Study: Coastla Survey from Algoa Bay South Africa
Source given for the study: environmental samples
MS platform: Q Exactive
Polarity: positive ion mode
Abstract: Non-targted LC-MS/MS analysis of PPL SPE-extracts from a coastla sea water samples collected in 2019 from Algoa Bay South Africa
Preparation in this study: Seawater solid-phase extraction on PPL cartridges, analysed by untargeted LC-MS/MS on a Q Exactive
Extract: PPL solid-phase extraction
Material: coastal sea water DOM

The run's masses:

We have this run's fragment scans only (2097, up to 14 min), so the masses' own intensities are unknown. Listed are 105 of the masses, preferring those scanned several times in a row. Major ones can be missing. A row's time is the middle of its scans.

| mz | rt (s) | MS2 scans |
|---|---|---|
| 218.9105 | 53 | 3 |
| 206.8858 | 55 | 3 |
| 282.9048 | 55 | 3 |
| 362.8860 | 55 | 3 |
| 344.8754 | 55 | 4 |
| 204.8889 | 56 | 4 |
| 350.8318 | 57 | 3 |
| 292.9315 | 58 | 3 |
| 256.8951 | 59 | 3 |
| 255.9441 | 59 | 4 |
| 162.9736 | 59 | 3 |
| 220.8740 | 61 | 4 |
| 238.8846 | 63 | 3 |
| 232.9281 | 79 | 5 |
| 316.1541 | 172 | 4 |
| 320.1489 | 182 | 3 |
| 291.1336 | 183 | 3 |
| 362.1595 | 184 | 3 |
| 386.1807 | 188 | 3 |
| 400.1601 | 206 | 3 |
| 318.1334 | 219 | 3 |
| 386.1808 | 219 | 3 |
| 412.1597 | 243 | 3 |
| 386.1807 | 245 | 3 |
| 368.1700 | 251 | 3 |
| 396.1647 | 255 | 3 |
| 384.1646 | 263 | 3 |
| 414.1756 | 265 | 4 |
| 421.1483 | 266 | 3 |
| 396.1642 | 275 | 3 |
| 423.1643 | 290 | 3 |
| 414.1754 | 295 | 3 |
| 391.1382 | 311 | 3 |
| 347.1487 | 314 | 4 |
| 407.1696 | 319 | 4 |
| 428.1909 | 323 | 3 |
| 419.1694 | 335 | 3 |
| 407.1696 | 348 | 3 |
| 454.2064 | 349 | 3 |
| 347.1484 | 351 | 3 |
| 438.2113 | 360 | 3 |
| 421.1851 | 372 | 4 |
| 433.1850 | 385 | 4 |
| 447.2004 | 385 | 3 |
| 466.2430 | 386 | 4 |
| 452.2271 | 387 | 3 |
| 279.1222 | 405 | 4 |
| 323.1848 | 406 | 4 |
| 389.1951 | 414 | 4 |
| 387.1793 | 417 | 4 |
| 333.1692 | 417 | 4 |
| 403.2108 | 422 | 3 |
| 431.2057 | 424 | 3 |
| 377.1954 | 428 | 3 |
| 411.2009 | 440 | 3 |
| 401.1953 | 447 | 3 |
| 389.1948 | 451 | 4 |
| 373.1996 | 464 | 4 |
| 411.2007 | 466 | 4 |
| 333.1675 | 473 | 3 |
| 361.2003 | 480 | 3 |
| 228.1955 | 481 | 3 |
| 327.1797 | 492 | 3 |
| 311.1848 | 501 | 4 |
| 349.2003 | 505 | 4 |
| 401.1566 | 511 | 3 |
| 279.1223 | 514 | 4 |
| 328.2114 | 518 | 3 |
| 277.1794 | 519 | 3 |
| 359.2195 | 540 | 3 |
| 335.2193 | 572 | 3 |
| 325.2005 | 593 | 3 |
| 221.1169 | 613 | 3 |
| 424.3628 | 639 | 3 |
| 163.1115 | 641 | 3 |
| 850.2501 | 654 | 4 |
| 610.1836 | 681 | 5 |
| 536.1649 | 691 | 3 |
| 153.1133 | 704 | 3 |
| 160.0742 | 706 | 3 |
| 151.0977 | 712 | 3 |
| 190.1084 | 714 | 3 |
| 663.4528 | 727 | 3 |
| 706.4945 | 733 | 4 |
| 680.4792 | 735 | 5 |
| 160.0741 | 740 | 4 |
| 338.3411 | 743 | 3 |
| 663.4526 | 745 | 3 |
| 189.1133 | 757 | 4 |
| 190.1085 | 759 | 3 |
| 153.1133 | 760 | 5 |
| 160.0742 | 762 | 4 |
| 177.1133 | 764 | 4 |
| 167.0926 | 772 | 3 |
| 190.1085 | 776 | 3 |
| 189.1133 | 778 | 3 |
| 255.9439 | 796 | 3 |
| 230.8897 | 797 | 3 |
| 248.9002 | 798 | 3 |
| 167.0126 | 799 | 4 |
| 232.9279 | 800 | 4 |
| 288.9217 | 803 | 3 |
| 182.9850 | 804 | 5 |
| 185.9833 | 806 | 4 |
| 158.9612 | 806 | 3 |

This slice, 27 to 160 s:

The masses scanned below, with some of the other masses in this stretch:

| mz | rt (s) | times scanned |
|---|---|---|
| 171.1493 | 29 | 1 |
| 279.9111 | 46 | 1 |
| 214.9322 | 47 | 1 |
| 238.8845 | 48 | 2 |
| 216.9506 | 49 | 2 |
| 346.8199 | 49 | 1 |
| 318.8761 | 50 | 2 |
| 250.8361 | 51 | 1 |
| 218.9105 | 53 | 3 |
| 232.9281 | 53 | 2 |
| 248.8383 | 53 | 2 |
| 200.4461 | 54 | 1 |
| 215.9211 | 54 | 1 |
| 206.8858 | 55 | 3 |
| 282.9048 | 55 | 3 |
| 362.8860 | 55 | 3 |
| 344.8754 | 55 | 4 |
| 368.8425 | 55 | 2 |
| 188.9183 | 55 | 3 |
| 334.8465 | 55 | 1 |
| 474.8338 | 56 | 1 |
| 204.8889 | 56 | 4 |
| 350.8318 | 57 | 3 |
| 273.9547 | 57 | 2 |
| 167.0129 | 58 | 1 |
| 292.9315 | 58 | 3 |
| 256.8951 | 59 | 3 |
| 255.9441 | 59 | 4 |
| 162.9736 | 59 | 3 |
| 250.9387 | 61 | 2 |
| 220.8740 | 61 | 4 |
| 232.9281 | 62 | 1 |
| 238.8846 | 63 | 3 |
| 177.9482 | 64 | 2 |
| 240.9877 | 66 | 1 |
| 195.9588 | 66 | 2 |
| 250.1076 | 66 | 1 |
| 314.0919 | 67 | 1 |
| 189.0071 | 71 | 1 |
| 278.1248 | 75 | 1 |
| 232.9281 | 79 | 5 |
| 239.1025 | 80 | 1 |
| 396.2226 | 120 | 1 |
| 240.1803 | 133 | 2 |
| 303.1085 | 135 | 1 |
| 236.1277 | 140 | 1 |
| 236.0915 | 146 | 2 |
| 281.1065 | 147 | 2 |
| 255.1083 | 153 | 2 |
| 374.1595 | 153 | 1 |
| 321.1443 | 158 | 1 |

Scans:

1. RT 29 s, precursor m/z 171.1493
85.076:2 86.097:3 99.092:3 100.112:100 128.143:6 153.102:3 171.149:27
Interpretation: Ion C9H19N2O+, likely [M+H]+ of C9H18N2O; structure open.
Candidates for C9H18N2O [M+H]+, with the chance of each: 2-amino-N-cyclohexylpropanamide, CC(N)C(=O)NC1CCCCC1, p=0.28; none of these, p=0.72
Peak formulas, by exact mass: 100.112: C6H14N+ loss of C3H5NO; 128.143: C8H18N+ loss of HNCO; 171.149: C9H19N2O+ precursor

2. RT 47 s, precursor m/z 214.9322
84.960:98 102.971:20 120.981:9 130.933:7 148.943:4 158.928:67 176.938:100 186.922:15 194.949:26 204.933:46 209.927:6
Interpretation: Reads as inorganic or metal-containing ion.

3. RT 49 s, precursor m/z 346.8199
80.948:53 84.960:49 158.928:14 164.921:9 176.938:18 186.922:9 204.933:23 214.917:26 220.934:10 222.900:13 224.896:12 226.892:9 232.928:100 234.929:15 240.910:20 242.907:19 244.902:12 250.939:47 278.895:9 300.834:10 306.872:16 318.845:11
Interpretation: Reads as inorganic or metal-containing ion.

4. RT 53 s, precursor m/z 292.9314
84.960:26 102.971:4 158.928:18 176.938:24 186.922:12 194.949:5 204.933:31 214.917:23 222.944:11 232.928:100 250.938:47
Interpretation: Reads as inorganic or metal-containing ion.

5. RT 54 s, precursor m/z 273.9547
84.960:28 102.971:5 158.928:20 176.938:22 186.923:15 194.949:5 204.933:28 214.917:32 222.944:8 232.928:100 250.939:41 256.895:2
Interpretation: Reads as inorganic or metal-containing ion.

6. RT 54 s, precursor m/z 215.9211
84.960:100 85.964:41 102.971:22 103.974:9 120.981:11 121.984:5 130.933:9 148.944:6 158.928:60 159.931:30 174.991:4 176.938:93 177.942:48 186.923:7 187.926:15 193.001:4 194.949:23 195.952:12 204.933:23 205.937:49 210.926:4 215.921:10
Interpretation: Reads as inorganic or metal-containing ion.

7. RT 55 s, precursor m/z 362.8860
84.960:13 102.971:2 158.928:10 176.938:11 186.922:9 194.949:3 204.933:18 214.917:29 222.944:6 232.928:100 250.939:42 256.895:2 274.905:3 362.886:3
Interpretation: Reads as inorganic or metal-containing ion.

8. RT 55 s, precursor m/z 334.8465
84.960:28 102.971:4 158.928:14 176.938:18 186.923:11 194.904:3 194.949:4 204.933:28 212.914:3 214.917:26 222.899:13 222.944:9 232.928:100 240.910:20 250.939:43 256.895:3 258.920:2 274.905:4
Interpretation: Reads as inorganic or metal-containing ion.

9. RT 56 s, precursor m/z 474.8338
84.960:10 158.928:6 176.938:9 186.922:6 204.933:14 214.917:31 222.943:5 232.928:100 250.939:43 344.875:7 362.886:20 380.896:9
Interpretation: Reads as inorganic or metal-containing ion.

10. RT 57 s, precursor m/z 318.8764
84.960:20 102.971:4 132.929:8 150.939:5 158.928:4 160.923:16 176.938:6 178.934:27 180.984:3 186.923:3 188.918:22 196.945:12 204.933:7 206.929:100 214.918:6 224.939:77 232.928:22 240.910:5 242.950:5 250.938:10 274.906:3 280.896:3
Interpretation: Reads as inorganic or metal-containing ion.

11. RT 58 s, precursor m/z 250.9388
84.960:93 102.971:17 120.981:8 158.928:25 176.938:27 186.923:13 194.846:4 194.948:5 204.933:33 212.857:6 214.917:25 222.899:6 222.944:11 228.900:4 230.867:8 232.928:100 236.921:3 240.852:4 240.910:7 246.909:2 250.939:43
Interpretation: Reads as inorganic or metal-containing ion.

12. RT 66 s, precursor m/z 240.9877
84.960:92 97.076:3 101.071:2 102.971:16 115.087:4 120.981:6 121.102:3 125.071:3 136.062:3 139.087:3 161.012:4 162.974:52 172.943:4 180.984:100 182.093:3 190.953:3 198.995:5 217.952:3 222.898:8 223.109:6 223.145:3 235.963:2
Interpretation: Reads as inorganic or metal-containing ion.

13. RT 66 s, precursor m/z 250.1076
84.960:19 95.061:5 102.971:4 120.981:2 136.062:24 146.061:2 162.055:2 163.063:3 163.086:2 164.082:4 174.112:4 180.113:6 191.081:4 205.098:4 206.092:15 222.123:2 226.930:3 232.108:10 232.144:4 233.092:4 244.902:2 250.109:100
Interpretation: By mass alone: 136.062 C5H6N5+, 95.061 C5H7N2+. Possible markers: 136.062 (protonated adenine).

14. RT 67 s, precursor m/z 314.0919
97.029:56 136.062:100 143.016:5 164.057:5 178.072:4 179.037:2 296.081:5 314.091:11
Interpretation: Neutral formula C11H15N5O4S ([M+H]+); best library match 5'-Deoxy-5'-(methylsulfinyl)adenosine, SMILES CS(=O)CC1OC(n2cnc3c(N)ncnc32)C(O)C1O. Belongs to 5'-deoxyribonucleosides.
Peak formulas, by exact mass: 97.029: C5H5O2+; 136.062: C5H6N5+ protonated adenine; 143.016: C6H7O2S+; 164.057: C6H6N5O+; 178.072: C7H8N5O+; 314.091: C11H16N5O4S+ precursor

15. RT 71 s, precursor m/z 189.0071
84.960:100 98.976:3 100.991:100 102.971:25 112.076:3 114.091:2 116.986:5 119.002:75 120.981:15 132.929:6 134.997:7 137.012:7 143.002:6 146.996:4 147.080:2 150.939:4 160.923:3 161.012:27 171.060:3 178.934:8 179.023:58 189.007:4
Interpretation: Probably not a sample metabolite as such: calcium adduct ion, CaC5H9O5+.

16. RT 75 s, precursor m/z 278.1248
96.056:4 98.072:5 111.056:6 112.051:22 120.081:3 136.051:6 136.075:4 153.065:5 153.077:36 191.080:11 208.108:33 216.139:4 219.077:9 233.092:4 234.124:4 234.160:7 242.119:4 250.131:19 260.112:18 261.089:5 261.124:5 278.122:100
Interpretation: Losses from the precursor: CO to 250.131. Tentative formulas, best first: C12H16N5O3+ 0.84. Top candidate: [M+H]+ of C12H15N5O3. If C12H16N5O3+: assigned product ions: 250.131 C11H16N5O2+, 219.077 C11H11N2O3+, 208.108 C10H14N3O2+, 153.077 C6H9N4O+, 153.065 C7H9N2O2+, 136.075 C8H10NO+, 136.051 C6H6N3O+, 120.081 C8H10N+, 112.051 C4H6N3O+, 111.056 C5H7N2O+, 98.072 C4H8N3+, 96.056 C4H6N3+.

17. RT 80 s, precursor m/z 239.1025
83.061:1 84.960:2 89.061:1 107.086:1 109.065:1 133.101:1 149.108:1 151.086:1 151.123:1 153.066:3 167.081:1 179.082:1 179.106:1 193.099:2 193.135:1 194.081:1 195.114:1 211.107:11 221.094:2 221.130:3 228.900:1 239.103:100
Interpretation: Ion formula probably C11H15N2O4+.
Peak formulas, by exact mass: 83.061: C4H7N2+; 89.061: C4H9O2+; 107.086: C8H11+; 109.065: C7H9O+; 149.108: C9H13N2+ loss of C2H2O4; 151.086: C8H11N2O+ loss of C3H4O3; 151.123: C9H15N2+ loss of C2O4; 153.066: C7H9N2O2+ loss of C4H6O2; 167.081: C8H11N2O2+ loss of C3H4O2; 179.082: C9H11N2O2+ loss of C2H4O2; 194.081: C10H12NO3+ loss of CH3NO; 195.114: C10H15N2O2+ loss of CO2; 211.107: C10H15N2O3+ loss of CO; 239.103: C11H15N2O4+ precursor

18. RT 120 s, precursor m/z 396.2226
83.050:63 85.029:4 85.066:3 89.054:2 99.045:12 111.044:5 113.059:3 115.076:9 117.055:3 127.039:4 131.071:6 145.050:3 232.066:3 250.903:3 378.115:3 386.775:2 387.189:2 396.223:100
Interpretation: Ion formula probably C17H34NO9+.
Peak formulas, by exact mass: 83.050: C5H7O+; 85.029: C4H5O2+; 85.066: C5H9O+; 99.045: C5H7O2+; 111.044: C6H7O2+; 113.059: C6H9O2+; 115.076: C6H11O2+; 117.055: C5H9O3+; 127.039: C6H7O3+; 131.071: C6H11O3+; 145.050: C6H9O4+; 396.223: C17H34NO9+ precursor

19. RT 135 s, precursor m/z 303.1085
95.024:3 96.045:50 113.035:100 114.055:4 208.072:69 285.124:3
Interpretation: Tentative formulas, best first: C14H15N4O4+ 0.63. Top candidate: [M+H]+ of C14H14N4O4. If C14H15N4O4+: peaks explained: 208.072 C9H10N3O3+, 114.055 C5H8NO2+, 113.035 C4H5N2O2+, 96.045 C5H6NO+.

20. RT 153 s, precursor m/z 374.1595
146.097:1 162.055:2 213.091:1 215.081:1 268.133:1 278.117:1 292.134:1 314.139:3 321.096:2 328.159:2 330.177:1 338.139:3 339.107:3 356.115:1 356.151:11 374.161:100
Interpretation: Ion C20H24NO6+, likely [M+H]+ of C20H23NO6; structure open.
Peak formulas, by exact mass: 146.097: C10H12N+; 162.055: C9H8NO2+; 213.091: C14H13O2+; 268.133: C17H18NO2+; 278.117: C18H16NO2+; 292.134: C19H18NO2+; 314.139: C18H20NO4+ loss of C2H4O2; 338.139: C20H20NO4+ loss of 2 H2O; 356.151: C20H22NO5+ loss of H2O; 374.161: C20H24NO6+ precursor

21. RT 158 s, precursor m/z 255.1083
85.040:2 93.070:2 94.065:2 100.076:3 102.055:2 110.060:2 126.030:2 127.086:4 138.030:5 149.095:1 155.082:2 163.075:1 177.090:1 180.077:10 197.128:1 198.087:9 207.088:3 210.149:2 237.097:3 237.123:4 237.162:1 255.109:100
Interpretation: Ion C10H15N4O4+, likely [M+H]+ of C10H14N4O4; structure open.
Peak formulas, by exact mass: 85.040: C3H5N2O+; 93.070: C7H9+; 94.065: C6H8N+; 100.076: C5H10NO+; 102.055: C4H8NO2+; 110.060: C6H8NO+; 126.030: C4H4N3O2+; 127.086: C6H11N2O+; 138.030: C5H4N3O2+; 149.095: C8H11N3+•; 155.082: C7H11N2O2+; 163.075: C8H9N3O+•; 177.090: C9H11N3O+•; 180.077: C8H10N3O2+ loss of C2H5NO2; 198.087: C8H12N3O3+ loss of C2H3NO; 207.088: C9H11N4O2+ loss of CH4O2; 255.109: C10H15N4O4+ precursor

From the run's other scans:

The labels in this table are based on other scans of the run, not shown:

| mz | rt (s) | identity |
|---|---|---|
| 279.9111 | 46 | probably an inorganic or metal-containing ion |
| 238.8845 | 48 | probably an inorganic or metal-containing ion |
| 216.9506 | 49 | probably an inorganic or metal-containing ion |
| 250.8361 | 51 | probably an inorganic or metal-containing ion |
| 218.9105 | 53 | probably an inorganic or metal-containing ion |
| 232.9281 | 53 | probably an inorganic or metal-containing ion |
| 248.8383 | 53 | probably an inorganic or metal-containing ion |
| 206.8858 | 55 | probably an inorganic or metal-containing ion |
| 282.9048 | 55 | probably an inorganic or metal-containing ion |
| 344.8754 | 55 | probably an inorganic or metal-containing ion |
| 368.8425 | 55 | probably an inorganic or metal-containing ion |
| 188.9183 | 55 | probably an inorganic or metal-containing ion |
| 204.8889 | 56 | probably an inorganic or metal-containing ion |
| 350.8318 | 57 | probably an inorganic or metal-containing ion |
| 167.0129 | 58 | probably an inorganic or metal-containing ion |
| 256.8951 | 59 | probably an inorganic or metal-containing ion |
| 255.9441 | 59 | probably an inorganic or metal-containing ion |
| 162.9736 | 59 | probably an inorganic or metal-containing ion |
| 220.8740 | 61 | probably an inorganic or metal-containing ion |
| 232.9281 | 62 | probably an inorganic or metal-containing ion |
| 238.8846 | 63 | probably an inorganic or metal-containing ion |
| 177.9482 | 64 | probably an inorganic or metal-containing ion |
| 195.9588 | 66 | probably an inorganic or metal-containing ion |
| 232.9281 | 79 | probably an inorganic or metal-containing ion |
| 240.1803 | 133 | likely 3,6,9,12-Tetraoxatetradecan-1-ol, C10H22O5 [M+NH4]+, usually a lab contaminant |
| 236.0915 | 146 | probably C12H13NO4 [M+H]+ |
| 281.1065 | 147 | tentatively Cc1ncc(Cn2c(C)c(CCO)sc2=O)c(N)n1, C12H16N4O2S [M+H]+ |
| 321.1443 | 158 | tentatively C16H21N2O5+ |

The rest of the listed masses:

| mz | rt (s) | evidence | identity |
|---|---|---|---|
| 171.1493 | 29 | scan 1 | probably C9H18N2O [M+H]+ |
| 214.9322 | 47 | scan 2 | probably an inorganic or metal-containing ion |
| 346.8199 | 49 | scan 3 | probably an inorganic or metal-containing ion |
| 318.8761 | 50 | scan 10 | probably an inorganic or metal-containing ion |
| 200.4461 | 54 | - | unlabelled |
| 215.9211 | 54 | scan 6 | probably an inorganic or metal-containing ion |
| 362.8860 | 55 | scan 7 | probably an inorganic or metal-containing ion |
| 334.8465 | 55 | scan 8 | probably an inorganic or metal-containing ion |
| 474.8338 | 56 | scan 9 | probably an inorganic or metal-containing ion |
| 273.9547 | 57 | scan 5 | probably an inorganic or metal-containing ion |
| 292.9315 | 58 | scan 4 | probably an inorganic or metal-containing ion |
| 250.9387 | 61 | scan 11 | probably an inorganic or metal-containing ion |
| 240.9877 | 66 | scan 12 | probably an inorganic or metal-containing ion |
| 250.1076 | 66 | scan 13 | unlabelled |
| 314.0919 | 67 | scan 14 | putatively 5'-Deoxy-5'-(methylsulfinyl)adenosine, C11H15N5O4S [M+H]+ |
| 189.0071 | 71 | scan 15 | probably a calcium adduct ion |
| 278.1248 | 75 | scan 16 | unlabelled |
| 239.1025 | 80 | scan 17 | tentatively C11H15N2O4+ |
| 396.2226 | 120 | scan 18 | tentatively C17H34NO9+ |
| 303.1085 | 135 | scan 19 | unlabelled |
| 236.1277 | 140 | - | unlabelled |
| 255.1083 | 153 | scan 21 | probably C10H14N4O4 [M+H]+ |
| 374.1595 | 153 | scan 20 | probably C20H23NO6 [M+H]+ |